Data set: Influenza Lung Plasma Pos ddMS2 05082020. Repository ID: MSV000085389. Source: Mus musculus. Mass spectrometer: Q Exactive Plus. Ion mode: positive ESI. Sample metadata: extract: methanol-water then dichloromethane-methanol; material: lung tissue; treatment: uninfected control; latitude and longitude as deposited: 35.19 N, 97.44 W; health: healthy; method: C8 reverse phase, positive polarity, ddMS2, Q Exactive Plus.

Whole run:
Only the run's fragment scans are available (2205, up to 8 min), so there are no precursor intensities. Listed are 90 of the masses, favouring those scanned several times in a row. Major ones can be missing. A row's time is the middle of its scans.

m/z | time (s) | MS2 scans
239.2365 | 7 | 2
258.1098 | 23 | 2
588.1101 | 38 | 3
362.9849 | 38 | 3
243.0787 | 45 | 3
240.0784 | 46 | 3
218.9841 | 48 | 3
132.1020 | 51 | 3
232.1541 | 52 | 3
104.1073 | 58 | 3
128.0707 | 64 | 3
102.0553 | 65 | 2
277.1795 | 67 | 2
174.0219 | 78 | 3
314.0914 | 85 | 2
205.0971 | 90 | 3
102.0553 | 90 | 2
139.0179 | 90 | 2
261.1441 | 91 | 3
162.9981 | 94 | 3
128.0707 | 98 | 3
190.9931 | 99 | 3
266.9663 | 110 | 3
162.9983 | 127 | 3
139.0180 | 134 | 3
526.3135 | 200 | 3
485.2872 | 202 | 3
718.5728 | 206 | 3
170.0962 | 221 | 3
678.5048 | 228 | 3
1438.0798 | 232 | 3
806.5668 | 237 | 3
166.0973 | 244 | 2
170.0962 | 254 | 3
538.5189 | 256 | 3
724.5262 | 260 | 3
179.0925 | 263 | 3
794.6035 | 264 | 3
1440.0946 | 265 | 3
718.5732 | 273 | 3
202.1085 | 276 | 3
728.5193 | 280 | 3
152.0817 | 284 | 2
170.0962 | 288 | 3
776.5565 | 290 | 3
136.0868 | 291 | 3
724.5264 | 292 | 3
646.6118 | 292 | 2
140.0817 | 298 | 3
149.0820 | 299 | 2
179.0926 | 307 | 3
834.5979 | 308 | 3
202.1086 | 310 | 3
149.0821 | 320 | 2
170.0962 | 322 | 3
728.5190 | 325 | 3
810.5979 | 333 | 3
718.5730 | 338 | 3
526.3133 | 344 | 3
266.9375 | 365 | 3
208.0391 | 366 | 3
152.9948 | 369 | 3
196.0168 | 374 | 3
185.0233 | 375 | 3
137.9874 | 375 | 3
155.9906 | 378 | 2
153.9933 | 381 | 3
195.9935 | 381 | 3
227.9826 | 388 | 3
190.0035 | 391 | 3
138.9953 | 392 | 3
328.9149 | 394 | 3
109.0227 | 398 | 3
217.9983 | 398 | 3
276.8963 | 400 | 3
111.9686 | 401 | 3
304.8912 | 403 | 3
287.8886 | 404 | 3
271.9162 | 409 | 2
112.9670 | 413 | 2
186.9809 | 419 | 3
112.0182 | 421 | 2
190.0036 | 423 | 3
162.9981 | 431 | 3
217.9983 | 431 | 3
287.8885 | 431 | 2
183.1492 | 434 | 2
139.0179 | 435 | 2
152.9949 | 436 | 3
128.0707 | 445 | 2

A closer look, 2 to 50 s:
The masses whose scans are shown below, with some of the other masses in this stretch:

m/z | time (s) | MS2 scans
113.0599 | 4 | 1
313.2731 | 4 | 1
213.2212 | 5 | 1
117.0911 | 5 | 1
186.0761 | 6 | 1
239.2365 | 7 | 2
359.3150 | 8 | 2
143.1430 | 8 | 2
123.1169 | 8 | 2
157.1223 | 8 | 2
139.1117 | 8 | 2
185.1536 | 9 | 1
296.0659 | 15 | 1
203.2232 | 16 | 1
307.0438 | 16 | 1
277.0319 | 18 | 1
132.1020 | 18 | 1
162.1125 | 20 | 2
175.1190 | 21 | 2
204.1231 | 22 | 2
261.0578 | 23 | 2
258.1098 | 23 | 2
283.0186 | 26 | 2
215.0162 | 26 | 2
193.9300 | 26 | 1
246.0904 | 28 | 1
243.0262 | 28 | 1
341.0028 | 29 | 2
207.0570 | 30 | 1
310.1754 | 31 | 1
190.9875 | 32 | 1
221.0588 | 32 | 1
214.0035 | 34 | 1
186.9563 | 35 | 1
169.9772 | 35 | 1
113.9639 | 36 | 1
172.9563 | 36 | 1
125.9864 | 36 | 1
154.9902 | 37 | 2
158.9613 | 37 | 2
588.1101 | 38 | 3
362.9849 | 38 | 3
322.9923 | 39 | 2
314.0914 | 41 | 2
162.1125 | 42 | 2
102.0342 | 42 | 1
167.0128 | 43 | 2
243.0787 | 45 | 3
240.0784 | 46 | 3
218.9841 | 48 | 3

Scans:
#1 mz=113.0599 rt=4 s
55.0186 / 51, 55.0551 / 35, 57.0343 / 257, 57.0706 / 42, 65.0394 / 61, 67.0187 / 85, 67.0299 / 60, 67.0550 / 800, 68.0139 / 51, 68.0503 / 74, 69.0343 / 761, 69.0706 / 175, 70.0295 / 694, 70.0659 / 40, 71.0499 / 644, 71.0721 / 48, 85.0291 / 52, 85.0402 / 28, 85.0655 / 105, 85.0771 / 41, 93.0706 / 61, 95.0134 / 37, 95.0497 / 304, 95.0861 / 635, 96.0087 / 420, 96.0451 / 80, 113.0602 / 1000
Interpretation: Fragment formulas: 95.0497 C6H7O+, 71.0499 C4H7O+, 69.0343 C4H5O+, 67.0550 C5H7+. Composition C6H9O2+; not identified further.
Possible structures for C6H10O3 [M+H-H2O]+ (probability): (Hydroxyethyl)methacrylate, C=C(C)C(=O)OCCO 0.14; other 0.86

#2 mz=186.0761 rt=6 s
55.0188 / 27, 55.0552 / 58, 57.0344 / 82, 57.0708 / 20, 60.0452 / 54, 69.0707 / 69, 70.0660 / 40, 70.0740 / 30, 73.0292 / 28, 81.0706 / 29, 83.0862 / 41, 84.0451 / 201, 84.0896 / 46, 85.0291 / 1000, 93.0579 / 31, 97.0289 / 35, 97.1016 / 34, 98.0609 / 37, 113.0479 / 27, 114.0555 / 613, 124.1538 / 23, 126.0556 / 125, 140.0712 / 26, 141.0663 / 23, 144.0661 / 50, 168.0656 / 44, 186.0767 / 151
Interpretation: Composition C8H12NO4+; not identified further.

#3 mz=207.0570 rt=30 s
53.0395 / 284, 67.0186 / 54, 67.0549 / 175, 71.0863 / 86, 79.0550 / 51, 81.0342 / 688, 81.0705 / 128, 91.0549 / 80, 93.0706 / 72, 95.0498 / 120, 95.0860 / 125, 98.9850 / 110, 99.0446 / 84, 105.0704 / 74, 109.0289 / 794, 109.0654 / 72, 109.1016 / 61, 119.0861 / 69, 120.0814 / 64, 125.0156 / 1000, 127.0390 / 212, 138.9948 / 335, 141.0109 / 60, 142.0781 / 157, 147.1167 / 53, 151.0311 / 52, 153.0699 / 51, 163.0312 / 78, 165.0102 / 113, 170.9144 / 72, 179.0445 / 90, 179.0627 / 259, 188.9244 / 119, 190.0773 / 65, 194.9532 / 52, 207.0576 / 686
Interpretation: Tentative composition C12H12ClO+. Another ion of the same compound would help confirm this.

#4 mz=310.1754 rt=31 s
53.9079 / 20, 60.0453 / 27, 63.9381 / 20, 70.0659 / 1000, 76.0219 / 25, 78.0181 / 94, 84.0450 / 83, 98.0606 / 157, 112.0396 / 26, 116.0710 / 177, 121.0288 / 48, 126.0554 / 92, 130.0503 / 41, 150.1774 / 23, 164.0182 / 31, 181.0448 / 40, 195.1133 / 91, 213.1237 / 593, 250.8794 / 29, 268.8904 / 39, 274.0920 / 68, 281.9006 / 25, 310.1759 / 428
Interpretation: Assigned product ions: 213.1237 C10H17N2O3+, 126.0554 C6H8NO2+, 116.0710 C5H10NO2+, 98.0606 C5H8NO+, 78.0181 CH4NO3+, 70.0659 C4H8N+. Likely Pro-Pro-Pro, O=C(O)C1CCCN1C(=O)C1CCCN1C(=O)C1CCCN1 or a close isomer (C15H23N3O4, [M+H]+). Likely class: Polypeptides.

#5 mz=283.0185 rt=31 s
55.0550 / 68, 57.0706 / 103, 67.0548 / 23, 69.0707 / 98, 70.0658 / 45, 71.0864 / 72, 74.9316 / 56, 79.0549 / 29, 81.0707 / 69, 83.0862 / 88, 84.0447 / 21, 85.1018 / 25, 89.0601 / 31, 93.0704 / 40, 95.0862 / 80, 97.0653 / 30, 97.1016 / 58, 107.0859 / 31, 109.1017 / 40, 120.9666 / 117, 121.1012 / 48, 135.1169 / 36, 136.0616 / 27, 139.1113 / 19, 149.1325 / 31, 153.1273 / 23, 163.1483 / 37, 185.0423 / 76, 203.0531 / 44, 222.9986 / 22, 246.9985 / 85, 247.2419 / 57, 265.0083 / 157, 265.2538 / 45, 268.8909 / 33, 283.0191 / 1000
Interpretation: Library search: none. No confident formula. Losses from the precursor: 2 H2O to 246.9985, HPO3 to 203.0531, H3PO4 to 185.0423, C6H10O5 to 120.9666. Small ions: 81.0707 C6H9+, 71.0864 C5H11+, 69.0707 C5H9+, 57.0706 C4H9+, 55.0550 C4H7+.

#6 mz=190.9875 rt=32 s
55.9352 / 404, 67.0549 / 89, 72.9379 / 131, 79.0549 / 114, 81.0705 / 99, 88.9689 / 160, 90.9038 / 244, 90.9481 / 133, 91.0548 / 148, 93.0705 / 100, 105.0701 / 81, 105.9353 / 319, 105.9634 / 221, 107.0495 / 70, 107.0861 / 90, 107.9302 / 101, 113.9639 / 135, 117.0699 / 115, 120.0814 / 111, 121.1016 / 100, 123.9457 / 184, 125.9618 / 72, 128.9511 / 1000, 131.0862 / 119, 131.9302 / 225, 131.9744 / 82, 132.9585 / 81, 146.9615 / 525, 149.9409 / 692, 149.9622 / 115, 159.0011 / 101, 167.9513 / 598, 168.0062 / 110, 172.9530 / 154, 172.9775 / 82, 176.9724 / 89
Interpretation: Likely inorganic or metal-containing ion.

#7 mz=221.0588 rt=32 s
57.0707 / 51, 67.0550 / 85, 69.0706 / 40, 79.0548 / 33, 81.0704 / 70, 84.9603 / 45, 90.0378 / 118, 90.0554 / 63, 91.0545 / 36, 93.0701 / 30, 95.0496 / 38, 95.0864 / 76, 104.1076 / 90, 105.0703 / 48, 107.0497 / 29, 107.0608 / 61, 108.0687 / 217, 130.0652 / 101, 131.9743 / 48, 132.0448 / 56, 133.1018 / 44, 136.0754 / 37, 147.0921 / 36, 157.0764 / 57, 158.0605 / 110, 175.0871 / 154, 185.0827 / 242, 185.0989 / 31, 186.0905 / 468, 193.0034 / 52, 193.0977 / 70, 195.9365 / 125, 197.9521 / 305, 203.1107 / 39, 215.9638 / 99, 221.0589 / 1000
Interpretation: Tentative composition C10H10ClN4+. This scan alone may not settle the call.

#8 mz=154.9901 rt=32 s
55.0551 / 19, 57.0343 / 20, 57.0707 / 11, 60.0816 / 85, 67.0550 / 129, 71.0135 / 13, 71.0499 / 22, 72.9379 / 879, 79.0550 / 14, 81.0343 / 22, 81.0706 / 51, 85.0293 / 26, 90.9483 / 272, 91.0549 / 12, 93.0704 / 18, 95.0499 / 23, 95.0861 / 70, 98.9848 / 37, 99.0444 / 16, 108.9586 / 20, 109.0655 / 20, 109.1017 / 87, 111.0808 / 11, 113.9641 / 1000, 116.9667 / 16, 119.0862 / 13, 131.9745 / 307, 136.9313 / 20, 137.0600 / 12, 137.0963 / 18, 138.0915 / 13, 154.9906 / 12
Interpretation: Likely inorganic or metal-containing ion.

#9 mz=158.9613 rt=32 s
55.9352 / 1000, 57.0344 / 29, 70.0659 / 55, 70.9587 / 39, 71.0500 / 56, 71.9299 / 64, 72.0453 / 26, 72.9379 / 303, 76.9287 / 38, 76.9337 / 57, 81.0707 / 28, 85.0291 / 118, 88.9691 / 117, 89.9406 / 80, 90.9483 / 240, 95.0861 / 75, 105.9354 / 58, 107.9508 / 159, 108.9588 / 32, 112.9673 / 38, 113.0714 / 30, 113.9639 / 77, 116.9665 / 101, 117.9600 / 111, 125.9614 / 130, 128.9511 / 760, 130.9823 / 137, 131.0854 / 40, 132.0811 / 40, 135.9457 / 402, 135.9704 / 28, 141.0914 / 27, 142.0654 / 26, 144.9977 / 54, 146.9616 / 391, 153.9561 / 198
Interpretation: Likely inorganic or metal-containing ion.

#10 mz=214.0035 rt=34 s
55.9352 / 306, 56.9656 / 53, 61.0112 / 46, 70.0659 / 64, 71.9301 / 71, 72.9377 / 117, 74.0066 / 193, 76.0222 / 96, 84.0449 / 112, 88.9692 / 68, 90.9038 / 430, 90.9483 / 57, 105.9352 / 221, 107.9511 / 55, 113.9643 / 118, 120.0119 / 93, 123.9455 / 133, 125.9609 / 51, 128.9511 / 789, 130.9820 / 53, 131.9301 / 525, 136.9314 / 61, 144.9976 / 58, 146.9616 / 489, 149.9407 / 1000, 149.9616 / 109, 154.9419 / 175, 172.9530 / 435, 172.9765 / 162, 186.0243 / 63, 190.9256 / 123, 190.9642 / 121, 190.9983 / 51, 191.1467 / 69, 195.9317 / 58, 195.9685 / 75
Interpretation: Likely inorganic or metal-containing ion.

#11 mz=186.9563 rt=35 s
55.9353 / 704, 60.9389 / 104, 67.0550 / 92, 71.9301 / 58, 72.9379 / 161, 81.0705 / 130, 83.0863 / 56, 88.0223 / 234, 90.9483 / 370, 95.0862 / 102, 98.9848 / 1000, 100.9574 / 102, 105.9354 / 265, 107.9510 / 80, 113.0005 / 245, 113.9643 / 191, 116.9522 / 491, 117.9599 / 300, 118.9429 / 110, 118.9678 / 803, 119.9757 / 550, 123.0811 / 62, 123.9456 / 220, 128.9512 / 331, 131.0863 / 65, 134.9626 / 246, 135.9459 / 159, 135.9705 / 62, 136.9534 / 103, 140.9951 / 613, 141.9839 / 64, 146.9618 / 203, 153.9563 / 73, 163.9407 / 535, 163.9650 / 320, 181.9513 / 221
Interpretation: Likely inorganic or metal-containing ion.

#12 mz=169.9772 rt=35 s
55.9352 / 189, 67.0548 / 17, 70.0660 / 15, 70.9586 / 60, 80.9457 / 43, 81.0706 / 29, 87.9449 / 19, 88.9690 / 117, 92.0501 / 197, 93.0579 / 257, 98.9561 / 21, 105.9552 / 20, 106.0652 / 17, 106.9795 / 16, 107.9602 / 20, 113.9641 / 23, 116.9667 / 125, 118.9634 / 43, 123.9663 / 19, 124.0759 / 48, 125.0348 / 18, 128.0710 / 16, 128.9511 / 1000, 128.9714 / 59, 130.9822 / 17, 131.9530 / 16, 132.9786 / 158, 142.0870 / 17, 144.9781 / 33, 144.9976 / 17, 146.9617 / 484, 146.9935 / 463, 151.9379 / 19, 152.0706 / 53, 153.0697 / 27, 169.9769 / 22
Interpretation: Likely inorganic or metal-containing ion.

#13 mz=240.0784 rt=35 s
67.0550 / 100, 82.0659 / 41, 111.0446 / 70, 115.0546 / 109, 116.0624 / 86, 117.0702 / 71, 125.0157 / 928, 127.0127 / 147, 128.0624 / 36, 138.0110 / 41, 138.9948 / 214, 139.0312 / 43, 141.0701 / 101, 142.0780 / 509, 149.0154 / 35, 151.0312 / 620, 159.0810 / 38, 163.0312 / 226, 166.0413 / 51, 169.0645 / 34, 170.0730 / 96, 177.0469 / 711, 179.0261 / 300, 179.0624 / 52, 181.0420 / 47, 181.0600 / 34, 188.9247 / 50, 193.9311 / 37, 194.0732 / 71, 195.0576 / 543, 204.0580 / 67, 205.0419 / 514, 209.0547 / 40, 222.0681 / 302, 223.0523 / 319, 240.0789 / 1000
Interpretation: Fragments: 195.0576 C11H12ClO+, 177.0469 C11H10Cl+, 151.0312 C9H8Cl+, 125.0157 C7H6Cl+. [M+H]+ of C12H14ClNO2; best candidate, uncertain: Hydroxynorketamine, NC1(c2ccccc2Cl)CCCC(O)C1=O. Likely class: Benzene and substituted derivatives.
Possible structures for C12H14ClNO2 [M+H]+ (probability): Hydroxynorketamine, NC1(c2ccccc2Cl)CCCC(O)C1=O 0.70; 2-amino-2-(2-chlorophenyl)-5-hydroxycyclohexan-1-one, NC1(c2ccccc2Cl)CCC(O)CC1=O 0.08; other 0.22

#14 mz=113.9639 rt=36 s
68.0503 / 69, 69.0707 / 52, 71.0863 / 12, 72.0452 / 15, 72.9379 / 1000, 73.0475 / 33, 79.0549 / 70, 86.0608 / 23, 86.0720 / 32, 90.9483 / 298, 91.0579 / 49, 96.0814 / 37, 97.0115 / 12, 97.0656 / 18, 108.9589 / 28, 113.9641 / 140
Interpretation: Likely iron adduct ion: FeC2H4NO+.

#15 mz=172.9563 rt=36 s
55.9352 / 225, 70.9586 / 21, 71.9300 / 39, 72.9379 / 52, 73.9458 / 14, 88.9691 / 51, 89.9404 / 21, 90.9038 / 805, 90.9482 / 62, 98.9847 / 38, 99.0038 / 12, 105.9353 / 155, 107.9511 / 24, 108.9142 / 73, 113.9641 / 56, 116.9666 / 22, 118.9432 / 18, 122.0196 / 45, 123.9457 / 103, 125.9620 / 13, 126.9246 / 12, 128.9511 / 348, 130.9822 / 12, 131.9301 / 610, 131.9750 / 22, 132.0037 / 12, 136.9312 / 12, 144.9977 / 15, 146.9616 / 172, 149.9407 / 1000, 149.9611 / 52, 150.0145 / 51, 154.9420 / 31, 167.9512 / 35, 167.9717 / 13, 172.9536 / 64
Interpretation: Likely inorganic or metal-containing ion.

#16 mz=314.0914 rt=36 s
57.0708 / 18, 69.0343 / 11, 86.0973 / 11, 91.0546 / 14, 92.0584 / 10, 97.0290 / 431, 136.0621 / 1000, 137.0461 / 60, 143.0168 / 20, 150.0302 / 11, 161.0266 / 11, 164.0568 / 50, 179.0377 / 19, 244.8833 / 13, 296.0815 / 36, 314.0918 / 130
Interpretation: Peaks explained: 164.0568 C6H6N5O+, 137.0461 C5H5N4O+, 136.0621 C5H6N5+, 97.0290 C5H5O2+. [M+H]+ of C11H15N5O4S, probably 5'-Deoxy-5'-(methylsulfinyl)adenosine, C[S+]([O-])CC1OC(n2cnc3c(N)ncnc32)C(O)C1O. Likely class: 5'-deoxyribonucleosides.
Possible structures for C11H15N5O4S [M+H]+ (probability): 5'-Deoxy-5'-(methylsulfinyl)adenosine, C[S+]([O-])CC1OC(n2cnc3c(N)ncnc32)C(O)C1O 0.72; other 0.28

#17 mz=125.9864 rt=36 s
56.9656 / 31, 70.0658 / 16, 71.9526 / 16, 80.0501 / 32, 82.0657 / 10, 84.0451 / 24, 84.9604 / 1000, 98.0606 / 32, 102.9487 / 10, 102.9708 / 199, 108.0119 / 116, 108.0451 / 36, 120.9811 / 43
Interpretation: Likely calcium adduct ion: CaC3H4NO2+.

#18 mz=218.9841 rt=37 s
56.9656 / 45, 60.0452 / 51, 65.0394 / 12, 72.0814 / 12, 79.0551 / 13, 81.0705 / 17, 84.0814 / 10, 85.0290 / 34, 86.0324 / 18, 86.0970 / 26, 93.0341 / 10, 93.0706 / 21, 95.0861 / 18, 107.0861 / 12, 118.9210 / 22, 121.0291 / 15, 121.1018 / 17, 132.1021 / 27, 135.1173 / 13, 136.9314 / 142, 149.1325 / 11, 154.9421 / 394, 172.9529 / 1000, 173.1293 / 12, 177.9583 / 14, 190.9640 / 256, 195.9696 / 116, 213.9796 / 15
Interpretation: Likely inorganic or metal-containing ion.

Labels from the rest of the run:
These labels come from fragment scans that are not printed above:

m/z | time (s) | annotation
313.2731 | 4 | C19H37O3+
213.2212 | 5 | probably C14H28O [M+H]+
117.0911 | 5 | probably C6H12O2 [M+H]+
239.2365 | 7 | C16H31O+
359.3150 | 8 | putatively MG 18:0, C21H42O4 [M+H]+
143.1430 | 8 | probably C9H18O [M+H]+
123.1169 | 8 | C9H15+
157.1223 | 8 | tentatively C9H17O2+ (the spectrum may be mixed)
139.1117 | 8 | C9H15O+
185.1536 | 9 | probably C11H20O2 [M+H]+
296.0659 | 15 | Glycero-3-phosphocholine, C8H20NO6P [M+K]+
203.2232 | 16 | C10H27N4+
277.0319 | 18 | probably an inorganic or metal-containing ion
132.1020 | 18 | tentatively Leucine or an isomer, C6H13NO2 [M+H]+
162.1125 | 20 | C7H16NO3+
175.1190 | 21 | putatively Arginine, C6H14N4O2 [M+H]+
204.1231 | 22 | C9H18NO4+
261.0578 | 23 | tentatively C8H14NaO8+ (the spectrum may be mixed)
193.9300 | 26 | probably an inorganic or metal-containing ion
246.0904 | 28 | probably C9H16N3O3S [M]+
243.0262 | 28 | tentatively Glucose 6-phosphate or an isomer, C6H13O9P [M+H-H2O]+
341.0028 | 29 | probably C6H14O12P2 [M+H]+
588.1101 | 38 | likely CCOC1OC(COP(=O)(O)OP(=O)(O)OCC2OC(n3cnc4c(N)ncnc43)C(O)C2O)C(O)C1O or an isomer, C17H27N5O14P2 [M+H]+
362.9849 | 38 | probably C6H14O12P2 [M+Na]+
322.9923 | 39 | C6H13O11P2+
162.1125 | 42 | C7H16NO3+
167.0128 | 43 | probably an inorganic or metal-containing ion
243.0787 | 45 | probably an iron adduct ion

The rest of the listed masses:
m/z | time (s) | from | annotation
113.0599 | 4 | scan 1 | C6H9O2+
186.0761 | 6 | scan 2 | C8H12NO4+
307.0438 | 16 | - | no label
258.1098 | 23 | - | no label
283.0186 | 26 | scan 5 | no label
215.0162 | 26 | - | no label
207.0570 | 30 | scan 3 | tentatively C12H12ClO+
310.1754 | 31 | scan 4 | likely Pro-Pro-Pro or an isomer, C15H23N3O4 [M+H]+
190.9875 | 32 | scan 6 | probably an inorganic or metal-containing ion
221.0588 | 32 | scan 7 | tentatively C10H10ClN4+
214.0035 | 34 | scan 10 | probably an inorganic or metal-containing ion
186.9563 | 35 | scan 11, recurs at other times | probably an inorganic or metal-containing ion (perhaps background, or a peak's tail)
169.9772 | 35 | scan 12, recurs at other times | probably an inorganic or metal-containing ion (perhaps background, or a peak's tail)
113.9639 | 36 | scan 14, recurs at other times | probably an iron adduct ion (perhaps background, or a peak's tail)
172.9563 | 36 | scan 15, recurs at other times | probably an inorganic or metal-containing ion (perhaps background, or a peak's tail)
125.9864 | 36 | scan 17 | probably a calcium adduct ion
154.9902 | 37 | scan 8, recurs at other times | probably an inorganic or metal-containing ion (perhaps background, or a peak's tail)
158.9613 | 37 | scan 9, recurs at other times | probably an inorganic or metal-containing ion (perhaps background, or a peak's tail)
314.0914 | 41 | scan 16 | likely 5'-Deoxy-5'-(methylsulfinyl)adenosine, C11H15N5O4S [M+H]+
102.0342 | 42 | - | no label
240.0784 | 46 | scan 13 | tentatively Hydroxynorketamine, C12H14ClNO2 [M+H]+
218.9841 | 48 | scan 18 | probably an inorganic or metal-containing ion